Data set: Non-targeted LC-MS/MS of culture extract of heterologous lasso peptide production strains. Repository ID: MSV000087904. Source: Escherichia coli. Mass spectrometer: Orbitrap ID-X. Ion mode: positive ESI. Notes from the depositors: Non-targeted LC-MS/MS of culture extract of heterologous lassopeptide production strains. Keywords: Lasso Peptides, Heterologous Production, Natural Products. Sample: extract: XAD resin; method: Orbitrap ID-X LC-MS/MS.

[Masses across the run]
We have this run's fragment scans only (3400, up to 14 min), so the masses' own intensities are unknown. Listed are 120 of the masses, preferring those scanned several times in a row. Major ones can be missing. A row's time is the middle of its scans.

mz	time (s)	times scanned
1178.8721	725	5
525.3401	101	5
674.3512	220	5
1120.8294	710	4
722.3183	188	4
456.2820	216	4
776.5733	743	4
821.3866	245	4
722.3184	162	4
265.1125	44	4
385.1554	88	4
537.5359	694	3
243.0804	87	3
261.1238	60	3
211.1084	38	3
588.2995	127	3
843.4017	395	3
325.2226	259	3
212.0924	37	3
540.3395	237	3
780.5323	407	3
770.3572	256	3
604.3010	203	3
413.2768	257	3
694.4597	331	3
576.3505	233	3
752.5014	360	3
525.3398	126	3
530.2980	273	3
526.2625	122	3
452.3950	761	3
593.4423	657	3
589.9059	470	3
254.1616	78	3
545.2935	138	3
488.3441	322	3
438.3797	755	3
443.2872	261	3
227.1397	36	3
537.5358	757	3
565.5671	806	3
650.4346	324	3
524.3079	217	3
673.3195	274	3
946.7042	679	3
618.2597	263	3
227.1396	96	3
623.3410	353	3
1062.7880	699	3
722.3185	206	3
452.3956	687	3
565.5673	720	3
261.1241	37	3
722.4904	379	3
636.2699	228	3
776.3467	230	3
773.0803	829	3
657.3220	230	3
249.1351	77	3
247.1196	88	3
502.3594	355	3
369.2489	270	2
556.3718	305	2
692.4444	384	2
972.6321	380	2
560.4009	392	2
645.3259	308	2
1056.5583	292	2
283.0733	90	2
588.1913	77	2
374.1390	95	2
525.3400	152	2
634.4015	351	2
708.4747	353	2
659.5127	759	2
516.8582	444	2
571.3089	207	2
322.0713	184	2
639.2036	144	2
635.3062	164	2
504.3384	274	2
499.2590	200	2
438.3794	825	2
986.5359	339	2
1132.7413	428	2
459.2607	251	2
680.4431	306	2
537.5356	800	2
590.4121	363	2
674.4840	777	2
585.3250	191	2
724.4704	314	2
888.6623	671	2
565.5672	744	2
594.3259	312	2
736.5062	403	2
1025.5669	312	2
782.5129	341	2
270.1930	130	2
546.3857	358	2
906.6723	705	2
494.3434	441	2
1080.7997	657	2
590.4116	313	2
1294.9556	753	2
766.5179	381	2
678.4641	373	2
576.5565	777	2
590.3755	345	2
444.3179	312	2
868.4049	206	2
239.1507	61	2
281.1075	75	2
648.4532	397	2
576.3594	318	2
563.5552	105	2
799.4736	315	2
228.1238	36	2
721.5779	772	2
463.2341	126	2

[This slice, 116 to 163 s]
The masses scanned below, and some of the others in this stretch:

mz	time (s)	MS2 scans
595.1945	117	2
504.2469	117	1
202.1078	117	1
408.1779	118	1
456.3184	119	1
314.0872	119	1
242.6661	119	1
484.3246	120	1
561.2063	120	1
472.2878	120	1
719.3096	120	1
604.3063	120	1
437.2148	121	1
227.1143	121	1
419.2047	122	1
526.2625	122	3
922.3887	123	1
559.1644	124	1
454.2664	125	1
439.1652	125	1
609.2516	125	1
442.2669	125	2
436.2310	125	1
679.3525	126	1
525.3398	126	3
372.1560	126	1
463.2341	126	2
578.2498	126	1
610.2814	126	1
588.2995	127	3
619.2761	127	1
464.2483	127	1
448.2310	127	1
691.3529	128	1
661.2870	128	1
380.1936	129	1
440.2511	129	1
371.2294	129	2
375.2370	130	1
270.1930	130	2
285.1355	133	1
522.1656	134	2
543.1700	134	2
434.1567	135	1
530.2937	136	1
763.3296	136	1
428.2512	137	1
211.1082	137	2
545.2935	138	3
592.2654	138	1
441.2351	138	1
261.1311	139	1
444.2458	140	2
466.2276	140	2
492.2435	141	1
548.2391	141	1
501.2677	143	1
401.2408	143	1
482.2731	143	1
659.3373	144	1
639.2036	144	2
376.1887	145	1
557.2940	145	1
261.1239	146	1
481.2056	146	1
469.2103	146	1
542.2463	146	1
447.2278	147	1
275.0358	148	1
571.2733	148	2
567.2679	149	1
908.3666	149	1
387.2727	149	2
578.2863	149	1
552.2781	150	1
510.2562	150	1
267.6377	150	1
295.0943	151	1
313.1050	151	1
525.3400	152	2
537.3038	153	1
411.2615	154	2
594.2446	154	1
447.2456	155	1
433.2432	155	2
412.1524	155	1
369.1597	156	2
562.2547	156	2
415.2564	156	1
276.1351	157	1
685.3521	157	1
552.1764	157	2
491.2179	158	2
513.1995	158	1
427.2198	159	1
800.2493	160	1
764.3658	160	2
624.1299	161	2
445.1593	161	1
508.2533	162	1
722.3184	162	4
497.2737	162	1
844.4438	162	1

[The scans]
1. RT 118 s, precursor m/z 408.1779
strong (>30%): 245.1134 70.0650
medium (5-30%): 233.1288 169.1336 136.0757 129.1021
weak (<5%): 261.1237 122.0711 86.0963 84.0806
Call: Likely Tyr-Pro-Glu, NC(Cc1ccc(O)cc1)C(=O)N1CCCC1C(=O)NC(CCC(=O)O)C(=O)O or a close isomer (C19H25N3O7, [M+H]+). Class: Polypeptides.
Peak assignments: 70.0650: C4H8N+; 84.0806: C5H10N+; 86.0963: C5H12N+; 122.0711: C6H8N3+; 129.1021: C6H13N2O+; 136.0757: C8H10NO+; 169.1336: C9H17N2O+; 233.1288: C13H17N2O2+ (C6H9NO5 lost); 245.1134: C10H17N2O5+ (C9H9NO2 lost); 261.1237: C14H17N2O3+ (C5H9NO4 lost)

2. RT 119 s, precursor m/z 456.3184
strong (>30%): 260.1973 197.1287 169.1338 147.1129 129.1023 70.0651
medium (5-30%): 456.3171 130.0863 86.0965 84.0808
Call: Ion C22H42N5O5+, likely [M+H]+ of C22H41N5O5; structure open. Class: Polypeptides.
Peak assignments: 70.0651: C4H8N+; 84.0808: C5H10N+; 86.0965: C5H12N+; 129.1023: C6H13N2O+; 130.0863: C6H12NO2+; 147.1129: C6H15N2O2+; 169.1338: C9H17N2O+; 197.1287: C10H17N2O2+; 260.1973: C12H26N3O3+ (C10H16N2O2 lost); 456.3171: C22H42N5O5+ (precursor)
Ranked candidates for C22H41N5O5 [M+H]+: 6% CC(C)CC(NC(=O)C(NC(=O)C1CCCN1)C(C)C)C(=O)NC(CCCCN)C(=O)O (in silico); 4% CCC(C)C(NC(=O)C(NC(=O)C1CCCN1)C(C)C)C(=O)NC(CCCCN)C(=O)O (in silico); 90% other

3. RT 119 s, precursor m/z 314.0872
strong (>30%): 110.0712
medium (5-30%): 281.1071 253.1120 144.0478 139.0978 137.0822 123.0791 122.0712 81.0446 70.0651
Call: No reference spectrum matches. No formula scored well. By mass alone: 139.0978 C6H11N4+, 137.0822 C6H9N4+, 122.0712 C6H8N3+, 110.0712 C5H8N3+, 81.0446 C4H5N2+, 70.0651 C4H8N+.

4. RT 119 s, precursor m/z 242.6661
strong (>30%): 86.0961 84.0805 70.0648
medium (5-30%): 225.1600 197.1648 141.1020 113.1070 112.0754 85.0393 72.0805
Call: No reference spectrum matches. No formula scored well.

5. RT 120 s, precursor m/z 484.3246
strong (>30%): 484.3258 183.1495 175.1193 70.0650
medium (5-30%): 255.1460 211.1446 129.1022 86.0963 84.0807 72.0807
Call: Ion C22H42N7O5+, likely [M+H]+ of C22H41N7O5; structure open. Class: Polypeptides.
Peak assignments: 70.0650: C4H8N+; 72.0807: C4H10N+; 84.0807: C5H10N+; 86.0963: C5H12N+; 129.1022: C6H13N2O+; 175.1193: C6H15N4O2+; 183.1495: C10H19N2O+; 211.1446: C11H19N2O2+; 255.1460: C11H19N4O3+; 484.3258: C22H42N7O5+ (precursor)

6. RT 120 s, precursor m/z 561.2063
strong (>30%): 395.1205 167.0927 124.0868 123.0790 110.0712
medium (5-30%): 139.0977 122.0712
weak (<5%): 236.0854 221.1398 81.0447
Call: Best ion formula, uncertain: C24H33N8O4S2+. Another ion of the same compound would help confirm this.
Peak assignments: 110.0712: C5H8N3+; 122.0712: C6H8N3+; 123.0790: C6H9N3+•; 124.0868: C6H10N3+; 139.0977: C6H11N4+; 167.0927: C7H11N4O+; 236.0854: C11H14N3OS+

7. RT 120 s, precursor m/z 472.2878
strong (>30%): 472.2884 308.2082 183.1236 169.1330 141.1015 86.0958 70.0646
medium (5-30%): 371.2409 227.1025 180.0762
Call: Best ion formula, uncertain: C20H38N7O6+. A better scan would help confirm this.
Peak assignments: 70.0646: C4H8N+; 86.0958: C5H12N+; 141.1015: C7H13N2O+; 169.1330: C9H17N2O+; 180.0762: C8H10N3O2+; 183.1236: C8H15N4O+; 227.1025: C10H15N2O4+; 371.2409: C16H31N6O4+ (C4H7NO2 lost); 472.2884: C20H38N7O6+ (precursor)

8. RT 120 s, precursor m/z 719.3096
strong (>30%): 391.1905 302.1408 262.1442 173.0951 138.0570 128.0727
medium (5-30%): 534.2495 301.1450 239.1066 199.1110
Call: Ion C29H47N6O15+, likely [M+H]+ of C29H46N6O15; structure open. Class: Carboxylic acids and derivatives.
Peak assignments: 173.0951: C10H11N3+•; 199.1110: C14H15O+; 239.1066: C16H15O2+; 262.1442: C15H20NO3+; 301.1450: C19H17N4+; 302.1408: C18H16N5+
Ranked candidates: 6% CC(=O)NC1C(O)OC(CO)C(O)C1OC(C)C(=O)NC(C)C(=O)NC(CCC(=O)NC(CCCC(N)C(=O)O)C(=O)NC(C)C(=O)O)C(=O)O as [M+H-H2O]+; 6% CC(=O)NC1C2OCC(O2)C(O)C1OC(C)C(=O)NC(C)C(=O)NC(CCC(=O)NC(CCCC(N)C(=O)O)C(=O)NC(C)C(=O)O)C(=O)O as [M+H]+ (in silico); 3% CC(=O)NC1C2OCC(O2)C(O)C1OC(C)C(=O)NC(C)C(=O)NC(CCC(=O)O)C(=O)NC(CCCC(N)C(=O)O)C(=O)NC(C)C(=O)O as [M+H]+; 85% other

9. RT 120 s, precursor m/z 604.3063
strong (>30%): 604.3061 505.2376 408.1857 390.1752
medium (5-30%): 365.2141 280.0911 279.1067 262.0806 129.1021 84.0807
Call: Ion C26H43N7NaO8+, likely [M+Na]+ of C26H43N7O8; structure open.
Peak assignments: 84.0807: C5H10N+; 129.1021: C6H13N2O+; 365.2141: C13H29N6O6+; 505.2376: C21H34N6NaO7+ (C5H9NO lost); 604.3061: C26H43N7NaO8+ (precursor)
Ranked candidates for C26H43N7O8 [M+Na]+: 14% CC(C)C(NC(=O)C1CCCN1C(=O)C(CCCCN)NC(=O)C(CCC(N)=O)NC(=O)C1CCC(=O)N1)C(=O)O (in silico); 86% other

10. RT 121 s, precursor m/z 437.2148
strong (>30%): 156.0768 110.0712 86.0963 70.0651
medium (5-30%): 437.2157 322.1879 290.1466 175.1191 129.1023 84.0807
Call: Best ion formula, uncertain: C19H29N6O6+.
Peak assignments: 70.0651: C4H8N+; 84.0807: C5H10N+; 86.0963: C5H12N+; 110.0712: C5H8N3+; 129.1023: C6H13N2O+; 156.0768: C6H10N3O2+; 175.1191: C6H15N4O2+; 290.1466: C10H20N5O5+ (C9H9NO lost); 322.1879: C15H24N5O3+ (C4H5NO3 lost); 437.2157: C19H29N6O6+ (precursor)

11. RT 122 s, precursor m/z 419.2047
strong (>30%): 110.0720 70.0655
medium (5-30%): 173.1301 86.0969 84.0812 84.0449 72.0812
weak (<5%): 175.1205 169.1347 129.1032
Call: Best ion formula, uncertain: C19H27N6O5+. Another ion of the same compound would help confirm this.
Peak assignments: 70.0655: C4H8N+; 72.0812: C4H10N+; 84.0449: C4H6NO+; 84.0812: C5H10N+; 86.0969: C5H12N+; 110.0720: C5H8N3+; 129.1032: C6H13N2O+

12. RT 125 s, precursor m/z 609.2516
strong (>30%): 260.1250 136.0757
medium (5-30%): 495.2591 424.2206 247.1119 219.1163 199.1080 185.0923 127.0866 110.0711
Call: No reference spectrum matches. No formula scored well. By mass alone: 136.0757 C8H10NO+, 127.0866 C6H11N2O+, 110.0711 C5H8N3+.

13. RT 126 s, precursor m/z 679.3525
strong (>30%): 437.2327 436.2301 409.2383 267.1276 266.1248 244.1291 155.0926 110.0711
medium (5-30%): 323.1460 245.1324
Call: Ion C29H47N10O9+, likely [M+H]+ of C29H46N10O9; structure open. Class: Polypeptides.
Peak assignments: 110.0711: C5H8N3+; 155.0926: C6H11N4O+; 244.1291: C10H18N3O4+; 266.1248: C11H16N5O3+

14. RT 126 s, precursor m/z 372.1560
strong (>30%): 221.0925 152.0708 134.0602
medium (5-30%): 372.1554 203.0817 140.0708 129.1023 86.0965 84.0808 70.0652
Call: Ion C19H22N3O5+, likely [M+H]+ of C19H21N3O5; structure open.
Peak assignments: 70.0652: C4H8N+; 84.0808: C5H10N+; 86.0965: C5H12N+; 129.1023: C6H13N2O+; 134.0602: C8H8NO+; 140.0708: C7H10NO2+; 152.0708: C8H10NO2+; 203.0817: C11H11N2O2+ (C8H11NO3 lost); 221.0925: C11H13N2O3+ (C8H9NO2 lost); 372.1554: C19H22N3O5+ (precursor)

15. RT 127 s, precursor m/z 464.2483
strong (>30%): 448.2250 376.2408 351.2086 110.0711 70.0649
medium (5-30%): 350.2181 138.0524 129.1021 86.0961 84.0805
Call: Ion C20H35N5NaO6+, likely [M+Na]+ of C20H35N5O6; structure open. A better scan would help confirm this.
Peak assignments: 70.0649: C4H8N+; 84.0805: C5H10N+; 86.0961: C5H12N+; 110.0711: C5H8N3+; 129.1021: C6H13N2O+; 138.0524: C5H9NNaO2+; 350.2181: C17H28N5O3+ (C3H7NaO3 lost)
Ranked candidates for C20H35N5O6 [M+Na]+: 10% CC(C)CC(N)C(=O)NC(C(=O)N1CCCC1C(=O)NC(CC(N)=O)C(=O)O)C(C)C (in silico); 90% other

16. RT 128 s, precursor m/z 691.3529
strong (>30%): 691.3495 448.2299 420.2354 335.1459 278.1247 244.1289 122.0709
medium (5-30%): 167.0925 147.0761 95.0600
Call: Ion C30H47N10O9+, likely [M+H]+ of C30H46N10O9; structure open. Class: Polypeptides.
Peak assignments: 95.0600: C5H7N2+; 122.0709: C6H8N3+; 147.0761: C5H11N2O3+; 167.0925: C7H11N4O+; 244.1289: C10H18N3O4+; 691.3495: C30H47N10O9+ (precursor)

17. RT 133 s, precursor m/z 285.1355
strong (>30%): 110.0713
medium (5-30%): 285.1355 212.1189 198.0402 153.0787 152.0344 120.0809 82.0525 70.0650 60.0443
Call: Best ion formula, uncertain: C15H17N4O2+.
Peak assignments: 60.0443: C2H6NO+; 70.0650: C4H8N+; 110.0713: C5H8N3+ (C10H9NO2 lost); 120.0809: C8H10N+ (C7H7N3O2 lost); 212.1189: C13H14N3+ (C2H3NO2 lost); 285.1355: C15H17N4O2+ (precursor)
Ranked candidates: 26% CYCLO(-HIS-PHE), O=C1NC(Cc2cnc[nH]2)C(=O)NC1Cc1ccccc1 as [M+H]+; 24% Phe-his, NC(Cc1ccccc1)C(=O)NC(Cc1cnc[nH]1)C(=O)O as [M+H-H2O]+; 50% other

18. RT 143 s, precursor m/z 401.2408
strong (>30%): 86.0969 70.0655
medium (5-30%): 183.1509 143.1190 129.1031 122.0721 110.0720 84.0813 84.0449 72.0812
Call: Best ion formula, uncertain: C18H33N4O6+.
Peak assignments: 70.0655: C4H8N+; 72.0812: C4H10N+; 84.0449: C4H6NO+; 84.0813: C5H10N+; 86.0969: C5H12N+; 110.0720: C5H8N3+; 122.0721: C6H8N3+; 129.1031: C6H13N2O+; 143.1190: C7H15N2O+

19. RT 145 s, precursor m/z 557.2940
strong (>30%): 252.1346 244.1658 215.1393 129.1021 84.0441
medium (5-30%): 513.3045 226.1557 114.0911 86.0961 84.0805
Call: Best ion formula, uncertain: C24H41N6O9+.
Peak assignments: 84.0441: C4H6NO+; 84.0805: C5H10N+; 86.0961: C5H12N+; 114.0911: C6H12NO+; 129.1021: C6H13N2O+; 215.1393: C10H19N2O3+; 226.1557: C11H20N3O2+; 244.1658: C11H22N3O3+; 252.1346: C12H18N3O3+; 513.3045: C23H41N6O7+ (CO2 lost)

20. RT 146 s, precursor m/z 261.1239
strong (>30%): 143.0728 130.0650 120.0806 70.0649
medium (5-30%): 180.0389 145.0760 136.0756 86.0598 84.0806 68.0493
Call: Ion formula C14H17N2O3+; adduct and structure open. A better scan would help confirm this.
Peak assignments: 68.0493: C4H6N+ (C10H11NO3 lost); 70.0649: C4H8N+ (C10H9NO3 lost); 84.0806: C5H10N+ (C9H7NO3 lost); 86.0598: C4H8NO+ (C10H9NO2 lost); 120.0806: C8H10N+ (C6H7NO3 lost); 130.0650: C9H8N+ (C5H9NO3 lost); 136.0756: C8H10NO+ (C6H7NO2 lost); 143.0728: C10H9N+•; 145.0760: C9H9N2+ (C5H8O3 lost)

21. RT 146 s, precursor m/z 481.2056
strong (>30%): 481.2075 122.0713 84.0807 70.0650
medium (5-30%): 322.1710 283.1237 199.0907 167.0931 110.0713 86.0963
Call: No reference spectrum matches. No formula scored well. By mass alone: 122.0713 C6H8N3+, 110.0713 C5H8N3+, 86.0963 C5H12N+, 84.0807 C5H10N+, 70.0650 C4H8N+.

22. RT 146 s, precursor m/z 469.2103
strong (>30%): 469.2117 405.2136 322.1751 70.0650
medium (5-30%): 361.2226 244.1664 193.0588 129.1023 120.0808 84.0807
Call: Ion C19H34N4NaO6S+, likely [M+Na]+ of C19H34N4O6S; structure open. Another ion of the same compound would help confirm this.
Peak assignments: 70.0650: C4H8N+; 84.0807: C5H10N+; 120.0808: C8H10N+; 129.1023: C6H13N2O+; 193.0588: C7H10N2NaO3+; 469.2117: C19H34N4NaO6S+ (precursor)

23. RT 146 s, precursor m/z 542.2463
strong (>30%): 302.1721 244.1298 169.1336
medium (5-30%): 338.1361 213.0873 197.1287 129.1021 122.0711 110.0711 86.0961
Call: Ion C23H36N5O10+, likely [M+H]+ of C23H35N5O10; structure open. Class: Polypeptides.
Peak assignments: 86.0961: C5H12N+; 110.0711: C5H8N3+; 122.0711: C6H8N3+; 129.1021: C6H13N2O+; 169.1336: C9H17N2O+; 197.1287: C10H17N2O2+; 213.0873: C9H13N2O4+; 244.1298: C10H18N3O4+; 302.1721: C13H24N3O5+
Ranked candidates for C23H35N5O10 [M+H]+: 10% CC(C)C(NC(=O)C1CCCN1C(=O)C(CCC(=O)O)NC(=O)C1CCC(=O)N1)C(=O)NC(CO)C(=O)O (in silico); 90% other

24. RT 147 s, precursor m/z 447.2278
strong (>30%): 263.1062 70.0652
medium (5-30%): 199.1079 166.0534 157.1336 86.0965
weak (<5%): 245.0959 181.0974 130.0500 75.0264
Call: Elutes with scan 22, and together they fit one molecule, C19H34N4O6S, as [M+Na]+ there and [M+H]+ here. Going by this scan only: Reads as magnesium adduct ion (MgC15H36N4O8Na+).

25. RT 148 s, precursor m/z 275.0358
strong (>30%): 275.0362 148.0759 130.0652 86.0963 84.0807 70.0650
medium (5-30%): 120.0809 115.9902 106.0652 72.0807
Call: Best ion formula, uncertain: C11H13Cl2N2O2+. Another ion of the same compound would help confirm this.
Peak assignments: 70.0650: C4H8N+; 72.0807: C4H10N+; 84.0807: C5H10N+ (C6H3Cl2NO2 lost); 86.0963: C5H12N+ (C6HCl2NO2 lost); 106.0652: C7H8N+ (C4H5Cl2NO2 lost); 115.9902: C4H3ClNO+ (C7H10ClNO lost); 120.0809: C8H10N+ (C3H3Cl2NO2 lost); 130.0652: C9H8N+ (C2H5Cl2NO2 lost); 148.0759: C9H10NO+ (C2H3Cl2NO lost); 275.0362: C11H13Cl2N2O2+ (precursor)

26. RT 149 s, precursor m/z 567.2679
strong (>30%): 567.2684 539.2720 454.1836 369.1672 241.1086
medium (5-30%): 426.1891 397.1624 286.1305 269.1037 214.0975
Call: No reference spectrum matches. No formula scored well. Neutral losses: CO to 539.2720.

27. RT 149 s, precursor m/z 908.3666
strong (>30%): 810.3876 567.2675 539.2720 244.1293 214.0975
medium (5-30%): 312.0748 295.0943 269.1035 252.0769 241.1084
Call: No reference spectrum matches. No formula scored well. Neutral losses: H3PO4 to 810.3876.

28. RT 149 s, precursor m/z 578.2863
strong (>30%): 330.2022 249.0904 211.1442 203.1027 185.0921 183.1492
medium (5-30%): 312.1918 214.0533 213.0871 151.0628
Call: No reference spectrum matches. Candidate ion formulas, none certain: C32H40N3O7+ 0.08.

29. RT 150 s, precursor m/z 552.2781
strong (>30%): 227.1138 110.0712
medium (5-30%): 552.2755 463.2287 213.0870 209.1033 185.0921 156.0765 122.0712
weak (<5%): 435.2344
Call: Best ion formula, uncertain: C24H38N7O8+. Class: Polypeptides.
Peak assignments: 110.0712: C5H8N3+; 122.0712: C6H8N3+; 156.0765: C6H10N3O2+; 185.0921: C8H13N2O3+; 209.1033: C9H13N4O2+; 213.0870: C9H13N2O4+; 227.1138: C9H15N4O3+; 435.2344: C20H31N6O5+ (C4H7NO3 lost); 463.2287: C21H31N6O6+ (C3H7NO2 lost); 552.2755: C24H38N7O8+ (precursor)

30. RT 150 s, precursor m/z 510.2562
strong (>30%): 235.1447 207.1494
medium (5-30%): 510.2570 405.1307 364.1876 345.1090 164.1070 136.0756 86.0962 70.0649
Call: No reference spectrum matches. No formula scored well. By mass alone: 164.1070 C10H14NO+, 136.0756 C8H10NO+, 86.0962 C5H12N+, 70.0649 C4H8N+.

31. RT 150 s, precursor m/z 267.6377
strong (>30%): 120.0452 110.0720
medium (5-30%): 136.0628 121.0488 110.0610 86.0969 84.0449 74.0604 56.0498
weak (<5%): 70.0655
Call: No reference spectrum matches. No formula scored well. By mass alone: 56.0498 C3H6N+.

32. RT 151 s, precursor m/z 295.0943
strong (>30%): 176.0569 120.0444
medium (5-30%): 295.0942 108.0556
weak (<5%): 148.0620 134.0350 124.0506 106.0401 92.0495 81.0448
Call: Ion formula C14H11N6O2+; adduct and structure open. Class: Pteridines and derivatives.
Peak assignments: 108.0556: C5H6N3+ (C9H5N3O2 lost); 120.0444: C7H6NO+ (C7H5N5O lost); 176.0569: C7H6N5O+ (C7H5NO lost); 295.0942: C14H11N6O2+ (precursor)

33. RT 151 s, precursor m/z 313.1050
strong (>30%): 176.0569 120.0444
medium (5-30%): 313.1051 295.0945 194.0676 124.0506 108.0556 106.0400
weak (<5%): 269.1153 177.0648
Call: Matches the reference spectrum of Pteroic acid. Formula C14H12N6O3, ion [M+H]+, structure Nc1nc(=O)c2nc(CNc3ccc(C(=O)O)cc3)cnc2[nH]1. Compound class: Organoheterocyclic compounds > Pteridines and derivatives.
Peak assignments: 106.0400: C5H4N3+; 108.0556: C5H6N3+; 120.0444: C7H6NO+ (C7H7N5O2 lost); 124.0506: C5H6N3O+ (C9H7N3O2 lost); 176.0569: C7H6N5O+ (C7H7NO2 lost); 194.0676: C7H8N5O2+ (C7H5NO lost); 269.1153: C13H13N6O+ (CO2 lost); 295.0945: C14H11N6O2+ (H2O lost); 313.1051: C14H13N6O3+ (precursor)

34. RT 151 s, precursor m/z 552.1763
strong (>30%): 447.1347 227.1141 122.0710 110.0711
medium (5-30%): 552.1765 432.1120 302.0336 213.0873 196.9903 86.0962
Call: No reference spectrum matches. No formula scored well. By mass alone: 122.0710 C6H8N3+, 110.0711 C5H8N3+, 86.0962 C5H12N+.

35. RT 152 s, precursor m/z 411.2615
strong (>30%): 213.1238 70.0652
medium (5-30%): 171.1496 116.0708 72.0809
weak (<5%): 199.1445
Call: Likely CC(C)C(N)C(=O)NC(C(=O)N1CCCC1C(=O)N1CCCC1C(=O)O)C(C)C or a close isomer (C20H34N4O5, [M+H]+). Class: Polypeptides.
Peak assignments: 70.0652: C4H8N+; 72.0809: C4H10N+; 116.0708: C5H10NO2+; 171.1496: C9H19N2O+; 213.1238: C10H17N2O3+ (C10H18N2O2 lost)

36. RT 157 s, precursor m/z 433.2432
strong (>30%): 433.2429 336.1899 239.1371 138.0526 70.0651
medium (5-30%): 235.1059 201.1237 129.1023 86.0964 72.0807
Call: Appears at about the same time as scan 35, and together they fit one molecule, C20H34N4O5, as [M+H]+ there and [M+Na]+ here. So this ion is probably C20H34N4NaO5+.
Peak assignments: 70.0651: C4H8N+; 72.0807: C4H10N+; 86.0964: C5H12N+; 129.1023: C6H13N2O+; 138.0526: C5H9NNaO2+; 201.1237: C9H17N2O3+; 235.1059: C10H16N2NaO3+ (C10H18N2O2 lost); 239.1371: C10H20N2NaO3+ (C10H14N2O2 lost); 336.1899: C15H27N3NaO4+ (C5H7NO lost); 433.2429: C20H34N4NaO5+ (precursor)
Ranked candidates for C20H34N4O5 [M+Na]+: 34% CC(C)C(N)C(=O)NC(C(=O)N1CCCC1C(=O)N1CCCC1C(=O)O)C(C)C; 66% other

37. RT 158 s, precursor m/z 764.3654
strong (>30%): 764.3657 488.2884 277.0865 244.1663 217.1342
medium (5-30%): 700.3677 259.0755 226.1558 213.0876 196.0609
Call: Ion C35H54N7O10S+, likely [M+H]+ of C35H53N7O10S; structure open. Class: Polypeptides.
Peak assignments: 217.1342: C13H17N2O+; 226.1558: C11H20N3O2+; 244.1663: C11H22N3O3+; 764.3657: C35H54N7O10S+ (precursor)
Ranked candidates for C35H53N7O10S [M+H]+: 23% CS(=O)CCC(NC(=O)C(N)CCC(=O)O)C(=O)N1CCCC1C(=O)NC(Cc1ccccc1)C(=O)N1CCCC1C(=O)NC(CCCCN)C(=O)O (in silico); 77% other

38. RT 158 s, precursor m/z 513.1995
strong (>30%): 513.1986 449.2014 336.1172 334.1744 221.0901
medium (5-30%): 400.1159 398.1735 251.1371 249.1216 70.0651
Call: Ion C20H34N4NaO8S+, likely [M+Na]+ of C20H34N4O8S; structure open. Class: Polypeptides.
Peak assignments: 70.0651: C4H8N+; 221.0901: C9H14N2NaO3+; 249.1216: C11H18N2NaO3+; 251.1371: C11H20N2NaO3+; 334.1744: C15H25N3NaO4+ (C5H9NO4S lost); 336.1172: C13H19N3NaO6+ (C7H15NO2S lost); 449.2014: C19H30N4NaO7+ (CH4OS lost); 513.1986: C20H34N4NaO8S+ (precursor)

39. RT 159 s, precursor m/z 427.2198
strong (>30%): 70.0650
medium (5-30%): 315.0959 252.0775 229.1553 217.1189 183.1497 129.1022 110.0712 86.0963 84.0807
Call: Ion C19H31N4O7+, likely [M+H]+ of C19H30N4O7; structure open.
Peak assignments: 70.0650: C4H8N+; 84.0807: C5H10N+; 86.0963: C5H12N+; 110.0712: C5H8N3+; 129.1022: C6H13N2O+; 183.1497: C10H19N2O+; 217.1189: C9H17N2O4+; 229.1553: C11H21N2O3+ (C8H10N2O4 lost); 252.0775: C16H12O3+•

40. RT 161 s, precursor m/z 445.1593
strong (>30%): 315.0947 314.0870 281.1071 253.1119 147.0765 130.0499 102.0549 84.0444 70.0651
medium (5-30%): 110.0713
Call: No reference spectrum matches. Candidate ion formulas, none certain: C18H21N8O6+ 0.11. By mass alone: 147.0765 C5H11N2O3+, 130.0499 C5H8NO3+, 110.0713 C5H8N3+, 102.0549 C4H8NO2+, 84.0444 C4H6NO+, 70.0651 C4H8N+.

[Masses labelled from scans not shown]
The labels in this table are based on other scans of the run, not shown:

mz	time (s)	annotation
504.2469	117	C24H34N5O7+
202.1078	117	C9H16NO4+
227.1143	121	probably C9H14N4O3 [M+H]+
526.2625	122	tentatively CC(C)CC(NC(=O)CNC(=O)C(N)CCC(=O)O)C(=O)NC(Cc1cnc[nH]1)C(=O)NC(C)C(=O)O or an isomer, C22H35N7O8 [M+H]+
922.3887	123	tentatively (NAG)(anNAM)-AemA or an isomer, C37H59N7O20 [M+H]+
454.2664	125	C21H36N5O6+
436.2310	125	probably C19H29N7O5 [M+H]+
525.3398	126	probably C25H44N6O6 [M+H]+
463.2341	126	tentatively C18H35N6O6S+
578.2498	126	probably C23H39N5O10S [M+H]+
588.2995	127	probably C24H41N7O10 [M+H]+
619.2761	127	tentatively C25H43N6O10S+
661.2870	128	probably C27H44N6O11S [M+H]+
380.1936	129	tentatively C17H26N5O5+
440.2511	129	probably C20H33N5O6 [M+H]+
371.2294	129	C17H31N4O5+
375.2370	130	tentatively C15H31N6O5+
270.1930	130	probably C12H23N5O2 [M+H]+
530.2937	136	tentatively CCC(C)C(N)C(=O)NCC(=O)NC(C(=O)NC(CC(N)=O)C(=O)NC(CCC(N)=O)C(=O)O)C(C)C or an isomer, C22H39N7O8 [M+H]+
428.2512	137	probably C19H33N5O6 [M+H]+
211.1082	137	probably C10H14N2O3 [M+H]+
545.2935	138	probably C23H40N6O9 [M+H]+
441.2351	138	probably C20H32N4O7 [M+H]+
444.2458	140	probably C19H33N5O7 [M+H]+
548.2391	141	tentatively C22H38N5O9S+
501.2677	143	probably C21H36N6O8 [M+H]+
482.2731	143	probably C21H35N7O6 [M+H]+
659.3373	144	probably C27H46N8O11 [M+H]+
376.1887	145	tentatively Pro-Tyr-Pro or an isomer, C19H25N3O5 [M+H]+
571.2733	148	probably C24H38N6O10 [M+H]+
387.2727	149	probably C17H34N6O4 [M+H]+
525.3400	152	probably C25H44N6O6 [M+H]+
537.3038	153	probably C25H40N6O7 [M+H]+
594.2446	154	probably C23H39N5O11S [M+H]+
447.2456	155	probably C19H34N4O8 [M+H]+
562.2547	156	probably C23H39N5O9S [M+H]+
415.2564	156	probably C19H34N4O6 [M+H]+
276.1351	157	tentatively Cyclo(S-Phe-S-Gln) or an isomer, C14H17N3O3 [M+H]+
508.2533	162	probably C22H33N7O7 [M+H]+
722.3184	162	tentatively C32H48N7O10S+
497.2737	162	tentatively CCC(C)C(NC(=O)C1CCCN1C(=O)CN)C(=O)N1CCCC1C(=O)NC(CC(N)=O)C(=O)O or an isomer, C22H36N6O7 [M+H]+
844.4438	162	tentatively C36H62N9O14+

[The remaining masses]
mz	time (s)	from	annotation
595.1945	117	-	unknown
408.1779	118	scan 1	likely Tyr-Pro-Glu or an isomer, C19H25N3O7 [M+H]+
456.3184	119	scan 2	probably C22H41N5O5 [M+H]+
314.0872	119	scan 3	unknown
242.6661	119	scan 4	unknown
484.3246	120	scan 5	probably C22H41N7O5 [M+H]+
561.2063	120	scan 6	tentatively C24H33N8O4S2+
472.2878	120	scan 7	tentatively C20H38N7O6+
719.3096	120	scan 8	probably C29H46N6O15 [M+H]+
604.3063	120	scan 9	probably C26H43N7O8 [M+Na]+
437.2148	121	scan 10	tentatively C19H29N6O6+
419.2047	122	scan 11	tentatively C19H27N6O5+
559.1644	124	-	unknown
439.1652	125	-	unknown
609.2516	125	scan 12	unknown
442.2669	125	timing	probably [M+H]+ of the molecule that gives 464.2483 (C20H35N5O6)
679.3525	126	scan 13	probably C29H46N10O9 [M+H]+
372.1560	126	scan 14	probably C19H21N3O5 [M+H]+
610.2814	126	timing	probably [M+Na]+ of the molecule that gives 588.2995 (C24H41N7O10)
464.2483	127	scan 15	probably C20H35N5O6 [M+Na]+
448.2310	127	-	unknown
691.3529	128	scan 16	probably C30H46N10O9 [M+H]+
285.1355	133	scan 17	tentatively C15H17N4O2+
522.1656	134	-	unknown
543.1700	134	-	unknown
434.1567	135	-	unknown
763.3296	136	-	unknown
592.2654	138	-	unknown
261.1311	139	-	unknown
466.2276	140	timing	probably [M+Na]+ of the molecule that gives 444.2458 (C19H33N5O7)
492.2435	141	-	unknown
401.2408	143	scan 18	tentatively C18H33N4O6+
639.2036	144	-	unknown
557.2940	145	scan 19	tentatively C24H41N6O9+
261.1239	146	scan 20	probably C14H17N2O3+
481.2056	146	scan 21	unknown
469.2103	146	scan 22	probably C19H34N4O6S [M+Na]+
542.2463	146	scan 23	probably C23H35N5O10 [M+H]+
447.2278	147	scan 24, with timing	probably [M+H]+ of the molecule that gives 469.2103 (C19H34N4O6S)
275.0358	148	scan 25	tentatively C11H13Cl2N2O2+
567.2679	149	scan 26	unknown
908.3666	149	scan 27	unknown
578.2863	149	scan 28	unknown
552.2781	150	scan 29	tentatively C24H38N7O8+
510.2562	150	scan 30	unknown
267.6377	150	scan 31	unknown
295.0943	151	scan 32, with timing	probably [M+H-H2O]+ of the molecule that gives 313.1050 (putatively Pteroic acid)
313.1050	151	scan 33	putatively Pteroic acid, C14H12N6O3 [M+H]+
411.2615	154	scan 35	likely CC(C)C(N)C(=O)NC(C(=O)N1CCCC1C(=O)N1CCCC1C(=O)O)C(C)C or an isomer, C20H34N4O5 [M+H]+
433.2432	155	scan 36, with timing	probably [M+Na]+ of the molecule that gives 411.2615 (C20H34N4O5)
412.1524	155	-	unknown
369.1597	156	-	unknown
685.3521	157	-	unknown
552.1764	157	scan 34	unknown
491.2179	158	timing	probably [M+H]+ of the molecule that gives 513.1995 (C20H34N4O8S)
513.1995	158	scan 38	probably C20H34N4O8S [M+Na]+
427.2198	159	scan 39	probably C19H30N4O7 [M+H]+
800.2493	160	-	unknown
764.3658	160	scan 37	probably C35H53N7O10S [M+H]+
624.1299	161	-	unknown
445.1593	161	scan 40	unknown

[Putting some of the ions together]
- At 127 s, 2 masses probably come from one molecule, C24H41N7O10: 588.2995 [M+H]+ and 610.2814 [M+Na]+.
- At 127 s, 2 masses probably come from one molecule, C20H35N5O6: 464.2483 [M+Na]+ and 442.2669 [M+H]+.
- At 140 s, 2 masses probably come from one molecule, C19H33N5O7: 444.2458 [M+H]+ and 466.2276 [M+Na]+.
- At 146 s, 2 masses probably come from one molecule, C19H34N4O6S: 469.2103 [M+Na]+ and 447.2278 [M+H]+.
- At 151 s, 2 masses probably come from one molecule, putatively Pteroic acid (C14H12N6O3): 313.1050 [M+H]+ and 295.0943 [M+H-H2O]+.
- At 154 s, 2 masses probably come from one molecule, likely CC(C)C(N)C(=O)NC(C(=O)N1CCCC1C(=O)N1CCCC1C(=O)O)C(C)C or an isomer (C20H34N4O5): 411.2615 [M+H]+ and 433.2432 [M+Na]+.
- At 158 s, 2 masses probably come from one molecule, C20H34N4O8S: 513.1995 [M+Na]+ and 491.2179 [M+H]+.